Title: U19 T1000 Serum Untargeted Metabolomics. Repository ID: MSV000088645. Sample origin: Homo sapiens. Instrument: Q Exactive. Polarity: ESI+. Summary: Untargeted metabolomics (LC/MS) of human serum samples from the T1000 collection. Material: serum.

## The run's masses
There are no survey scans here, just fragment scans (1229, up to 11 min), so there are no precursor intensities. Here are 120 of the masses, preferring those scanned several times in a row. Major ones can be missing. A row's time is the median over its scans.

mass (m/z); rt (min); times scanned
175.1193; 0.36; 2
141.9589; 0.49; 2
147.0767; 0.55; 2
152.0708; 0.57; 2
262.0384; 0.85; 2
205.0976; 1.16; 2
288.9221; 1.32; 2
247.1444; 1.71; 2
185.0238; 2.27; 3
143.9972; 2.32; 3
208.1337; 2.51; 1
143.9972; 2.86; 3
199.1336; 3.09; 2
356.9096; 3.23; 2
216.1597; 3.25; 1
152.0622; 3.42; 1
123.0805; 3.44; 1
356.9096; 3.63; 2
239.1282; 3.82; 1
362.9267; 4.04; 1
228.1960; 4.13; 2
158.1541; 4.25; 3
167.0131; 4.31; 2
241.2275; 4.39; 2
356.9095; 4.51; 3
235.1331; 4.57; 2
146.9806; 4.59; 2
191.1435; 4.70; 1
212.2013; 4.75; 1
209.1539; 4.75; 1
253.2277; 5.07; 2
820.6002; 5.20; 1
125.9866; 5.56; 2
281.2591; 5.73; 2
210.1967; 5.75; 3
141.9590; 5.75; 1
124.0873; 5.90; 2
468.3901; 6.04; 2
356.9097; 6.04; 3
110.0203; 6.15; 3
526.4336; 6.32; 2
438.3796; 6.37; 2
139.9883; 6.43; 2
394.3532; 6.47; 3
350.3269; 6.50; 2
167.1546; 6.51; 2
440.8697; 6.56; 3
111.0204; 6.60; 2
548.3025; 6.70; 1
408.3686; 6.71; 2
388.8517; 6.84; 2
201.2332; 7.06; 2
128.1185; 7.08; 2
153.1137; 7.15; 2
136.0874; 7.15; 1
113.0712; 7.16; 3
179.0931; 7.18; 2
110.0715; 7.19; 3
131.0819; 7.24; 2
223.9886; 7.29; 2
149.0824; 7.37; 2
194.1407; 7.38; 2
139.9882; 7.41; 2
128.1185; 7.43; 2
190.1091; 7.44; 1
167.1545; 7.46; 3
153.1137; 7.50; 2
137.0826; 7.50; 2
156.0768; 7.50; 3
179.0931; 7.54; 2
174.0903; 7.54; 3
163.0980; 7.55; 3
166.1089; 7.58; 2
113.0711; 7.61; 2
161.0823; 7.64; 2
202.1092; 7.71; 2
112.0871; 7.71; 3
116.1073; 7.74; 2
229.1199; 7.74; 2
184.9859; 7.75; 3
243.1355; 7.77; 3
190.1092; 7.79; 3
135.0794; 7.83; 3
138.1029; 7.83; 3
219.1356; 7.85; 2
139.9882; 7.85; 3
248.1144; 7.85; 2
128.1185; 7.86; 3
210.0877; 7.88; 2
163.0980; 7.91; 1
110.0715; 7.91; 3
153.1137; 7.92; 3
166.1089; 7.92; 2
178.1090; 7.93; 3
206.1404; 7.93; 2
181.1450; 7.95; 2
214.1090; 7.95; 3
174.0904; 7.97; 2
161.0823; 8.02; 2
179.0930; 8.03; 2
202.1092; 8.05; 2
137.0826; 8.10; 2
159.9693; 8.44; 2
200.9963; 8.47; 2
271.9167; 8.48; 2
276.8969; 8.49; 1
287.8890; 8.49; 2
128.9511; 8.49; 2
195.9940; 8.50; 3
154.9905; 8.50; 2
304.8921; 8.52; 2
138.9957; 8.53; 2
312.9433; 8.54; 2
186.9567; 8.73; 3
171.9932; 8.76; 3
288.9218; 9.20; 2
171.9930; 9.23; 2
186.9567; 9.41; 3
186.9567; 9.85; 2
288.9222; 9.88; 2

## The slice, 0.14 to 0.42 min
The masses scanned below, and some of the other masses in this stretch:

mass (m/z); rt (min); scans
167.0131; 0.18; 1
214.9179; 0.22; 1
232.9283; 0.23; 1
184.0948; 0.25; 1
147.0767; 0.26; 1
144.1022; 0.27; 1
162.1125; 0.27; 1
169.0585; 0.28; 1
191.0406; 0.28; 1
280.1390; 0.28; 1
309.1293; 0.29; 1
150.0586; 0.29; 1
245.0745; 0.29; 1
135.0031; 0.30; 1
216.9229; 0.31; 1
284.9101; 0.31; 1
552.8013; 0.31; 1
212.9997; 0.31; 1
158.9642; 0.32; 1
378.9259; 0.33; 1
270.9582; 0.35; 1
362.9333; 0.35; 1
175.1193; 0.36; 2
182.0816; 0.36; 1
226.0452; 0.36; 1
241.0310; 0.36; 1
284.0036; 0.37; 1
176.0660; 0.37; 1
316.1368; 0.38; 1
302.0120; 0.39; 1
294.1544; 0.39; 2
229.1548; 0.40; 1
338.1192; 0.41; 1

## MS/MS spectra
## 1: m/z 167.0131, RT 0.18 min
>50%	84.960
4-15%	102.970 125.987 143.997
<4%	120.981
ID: Likely inorganic or metal-containing ion.

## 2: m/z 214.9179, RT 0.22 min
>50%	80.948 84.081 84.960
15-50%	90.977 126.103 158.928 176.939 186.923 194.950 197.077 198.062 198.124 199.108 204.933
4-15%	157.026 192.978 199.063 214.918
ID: Likely inorganic or metal-containing ion.

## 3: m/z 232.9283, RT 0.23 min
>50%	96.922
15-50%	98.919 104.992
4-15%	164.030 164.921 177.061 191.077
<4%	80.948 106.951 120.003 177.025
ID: Likely inorganic or metal-containing ion. This scan alone may not settle the call.

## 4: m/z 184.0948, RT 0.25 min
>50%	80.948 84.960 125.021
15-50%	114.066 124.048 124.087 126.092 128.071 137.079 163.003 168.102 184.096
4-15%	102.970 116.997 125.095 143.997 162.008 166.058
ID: Best ion formula, uncertain: C7H15NNaO3+. This scan alone may not settle the call.

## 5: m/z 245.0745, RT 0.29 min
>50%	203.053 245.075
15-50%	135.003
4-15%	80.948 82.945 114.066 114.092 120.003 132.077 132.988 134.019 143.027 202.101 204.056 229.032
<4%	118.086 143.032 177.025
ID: Best ion formula, uncertain: C7H14N2NaO6+.
Annotated peaks: 245.075 C7H14N2NaO6+ (precursor); 203.053 C6H12NaO6+ (CH2N2 lost); 143.032 C4H8NaO4+ (C3H6N2O2 lost); 135.003 C2H3N2O5+ (C5H11NaO lost); 132.988 C2HN2O5+; 118.086 C5H12NO2+ (C2H2NNaO4 lost); 114.092 C6H12NO+ (CH2NNaO5 lost)
Structure candidates for C7H14N2O6 [M+Na]+, most likely first: NC(=O)NC1OC(CO)C(O)C(O)C1O: 0.33; not listed: 0.67

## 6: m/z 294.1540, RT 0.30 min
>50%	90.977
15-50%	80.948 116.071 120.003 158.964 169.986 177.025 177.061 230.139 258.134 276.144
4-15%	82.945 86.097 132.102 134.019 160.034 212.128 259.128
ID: Best ion formula, uncertain: C12H24NO7+. This scan alone may not settle the call. Some main peaks are unassigned, so the spectrum may be mixed.

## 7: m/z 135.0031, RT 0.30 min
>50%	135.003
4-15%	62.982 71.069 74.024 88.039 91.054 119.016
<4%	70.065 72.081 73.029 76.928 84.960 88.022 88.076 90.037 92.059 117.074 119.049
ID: No confident match or formula.

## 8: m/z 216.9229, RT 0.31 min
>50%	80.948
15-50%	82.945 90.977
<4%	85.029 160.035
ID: Probably not a sample metabolite as such: salt cluster ion, C2O2ClF3Na3+.

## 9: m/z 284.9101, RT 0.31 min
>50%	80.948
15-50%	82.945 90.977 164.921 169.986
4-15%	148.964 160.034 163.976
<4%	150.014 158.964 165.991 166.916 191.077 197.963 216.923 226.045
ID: Likely inorganic or metal-containing ion.

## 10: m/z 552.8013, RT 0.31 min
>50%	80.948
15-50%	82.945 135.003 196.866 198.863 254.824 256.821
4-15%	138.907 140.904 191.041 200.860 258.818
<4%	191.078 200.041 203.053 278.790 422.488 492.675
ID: Likely inorganic or metal-containing ion.

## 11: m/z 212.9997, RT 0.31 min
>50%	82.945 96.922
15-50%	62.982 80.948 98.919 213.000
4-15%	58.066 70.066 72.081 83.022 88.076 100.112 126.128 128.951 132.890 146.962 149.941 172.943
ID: Likely inorganic or metal-containing ion.

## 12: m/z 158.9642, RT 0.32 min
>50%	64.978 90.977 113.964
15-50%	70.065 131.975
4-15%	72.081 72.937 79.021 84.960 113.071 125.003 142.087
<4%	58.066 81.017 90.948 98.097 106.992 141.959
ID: Likely salt cluster ion. This scan alone may not settle the call.

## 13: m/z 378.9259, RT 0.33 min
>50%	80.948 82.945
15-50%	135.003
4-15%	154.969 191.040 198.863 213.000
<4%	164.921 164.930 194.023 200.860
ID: Likely inorganic or metal-containing ion.

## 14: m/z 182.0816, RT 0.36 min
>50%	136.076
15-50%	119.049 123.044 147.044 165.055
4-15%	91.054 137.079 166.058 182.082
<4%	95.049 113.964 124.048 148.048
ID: Tyrosine, C9H11NO3, [M+H]+, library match (level 2). SMILES NC(Cc1ccc(O)cc1)C(=O)O A positional isomer or stereoisomer could give the same spectrum. (Organic acids and derivatives > Carboxylic acids and derivatives).
Annotated peaks: 182.082 C9H12NO3+ (precursor); 165.055 C9H9O3+ (NH3 lost); 147.044 C9H7O2+ (H2O + NH3 lost); 136.076 C8H10NO+ (CH2O2 lost); 123.044 C7H7O2+ (C2H5NO lost); 119.049 C8H7O+ (CH5NO2 lost); 95.049 C6H7O+ (C3H5NO2 lost); 91.054 C7H7+ (C2H5NO3 lost)

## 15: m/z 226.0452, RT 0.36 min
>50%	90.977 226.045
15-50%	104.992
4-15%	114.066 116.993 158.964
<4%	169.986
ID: Appears at about the same time as scan 14, and the two masses fit one molecule, C9H11NO3, as [M+H]+ there and [M+2Na-H]+ here. Without that clue: Likely inorganic or metal-containing ion.

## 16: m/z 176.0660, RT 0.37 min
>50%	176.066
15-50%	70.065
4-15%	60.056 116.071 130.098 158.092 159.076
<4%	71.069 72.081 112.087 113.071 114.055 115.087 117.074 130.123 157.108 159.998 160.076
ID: Small ions: 113.071 C5H9N2O+.

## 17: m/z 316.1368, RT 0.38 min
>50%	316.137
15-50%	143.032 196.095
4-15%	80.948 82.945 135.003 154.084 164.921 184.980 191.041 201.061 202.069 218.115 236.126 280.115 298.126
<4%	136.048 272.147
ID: [M+Na]+ of C12H23NO7; probably CC(C)CC(NC(C=O)C(O)C(O)C(O)CO)C(=O)O or a near isomer. Likely class: Carboxylic acids and derivatives.
Annotated peaks: 316.137 C12H23NNaO7+ (precursor); 298.126 C12H21NNaO6+ (H2O lost); 272.147 C11H23NNaO5+ (CO2 lost); 236.126 C11H19NNaO3+ (CH4O4 lost); 202.069 C6H13NNaO5+ (C6H10O2 lost); 196.095 C8H15NNaO3+ (C4H8O4 lost); 154.084 C6H13NNaO2+ (C6H10O5 lost); 143.032 C4H8NaO4+ (C8H15NO3 lost)
Structure candidates for C12H23NO7 [M+Na]+, most likely first: CC(C)CC(NC(C=O)C(O)C(O)C(O)CO)C(=O)O: 0.24; CCC(C)C(NC(C=O)C(O)C(O)C(O)CO)C(=O)O (in silico): 0.04; not listed: 0.72

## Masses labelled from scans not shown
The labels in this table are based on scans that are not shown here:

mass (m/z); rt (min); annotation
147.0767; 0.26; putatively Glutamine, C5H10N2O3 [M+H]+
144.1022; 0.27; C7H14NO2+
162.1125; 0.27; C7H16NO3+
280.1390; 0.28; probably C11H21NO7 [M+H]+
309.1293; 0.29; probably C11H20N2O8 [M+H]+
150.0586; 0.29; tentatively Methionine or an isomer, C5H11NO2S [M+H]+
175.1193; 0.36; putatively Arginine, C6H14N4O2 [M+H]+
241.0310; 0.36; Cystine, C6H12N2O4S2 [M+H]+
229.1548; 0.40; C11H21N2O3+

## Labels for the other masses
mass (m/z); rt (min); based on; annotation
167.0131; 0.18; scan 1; probably an inorganic or metal-containing ion
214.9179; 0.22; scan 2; probably an inorganic or metal-containing ion
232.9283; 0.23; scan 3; probably an inorganic or metal-containing ion
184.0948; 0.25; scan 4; tentatively C7H15NNaO3+
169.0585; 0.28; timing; probably [M+Na]+ of the molecule that gives 147.0767 (putatively Glutamine)
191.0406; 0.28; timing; probably [M+2Na-H]+ of the molecule that gives 147.0767 (putatively Glutamine)
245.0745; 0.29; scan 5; tentatively C7H14N2NaO6+
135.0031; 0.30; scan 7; no label
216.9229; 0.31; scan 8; probably a salt cluster ion
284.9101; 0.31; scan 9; probably an inorganic or metal-containing ion
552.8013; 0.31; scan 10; probably an inorganic or metal-containing ion
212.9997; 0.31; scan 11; probably an inorganic or metal-containing ion
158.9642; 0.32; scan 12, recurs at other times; probably a salt cluster ion (perhaps background, or a peak's tail)
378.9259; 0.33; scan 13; probably an inorganic or metal-containing ion
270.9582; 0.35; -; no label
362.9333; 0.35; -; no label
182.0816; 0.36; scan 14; putatively Tyrosine, C9H11NO3 [M+H]+
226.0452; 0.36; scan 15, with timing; probably [M+2Na-H]+ of the molecule that gives 182.0816 (putatively Tyrosine)
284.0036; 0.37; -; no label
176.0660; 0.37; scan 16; no label
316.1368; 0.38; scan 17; likely CC(C)CC(NC(C=O)C(O)C(O)C(O)CO)C(=O)O or an isomer, C12H23NO7 [M+Na]+
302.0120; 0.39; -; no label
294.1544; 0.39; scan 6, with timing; probably [M+H]+ of the molecule that gives 316.1368 (likely CC(C)CC(NC(C=O)C(O)C(O)C(O)CO)C(=O)O or an isomer)
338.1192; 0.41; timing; probably [M+2Na-H]+ of the molecule that gives 316.1368 (likely CC(C)CC(NC(C=O)C(O)C(O)C(O)CO)C(=O)O or an isomer)

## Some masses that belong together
- At 0.26 min, 3 masses probably come from one molecule, putatively Glutamine (C5H10N2O3): 147.0767 [M+H]+, 169.0585 [M+Na]+ and 191.0406 [M+2Na-H]+.
- At 0.36 min, 2 masses probably come from one molecule, putatively Tyrosine (C9H11NO3): 182.0816 [M+H]+ and 226.0452 [M+2Na-H]+.
- At 0.38 min, 3 masses probably come from one molecule, likely CC(C)CC(NC(C=O)C(O)C(O)C(O)CO)C(=O)O or an isomer (C12H23NO7): 316.1368 [M+Na]+, 294.1544 [M+H]+ and 338.1192 [M+2Na-H]+.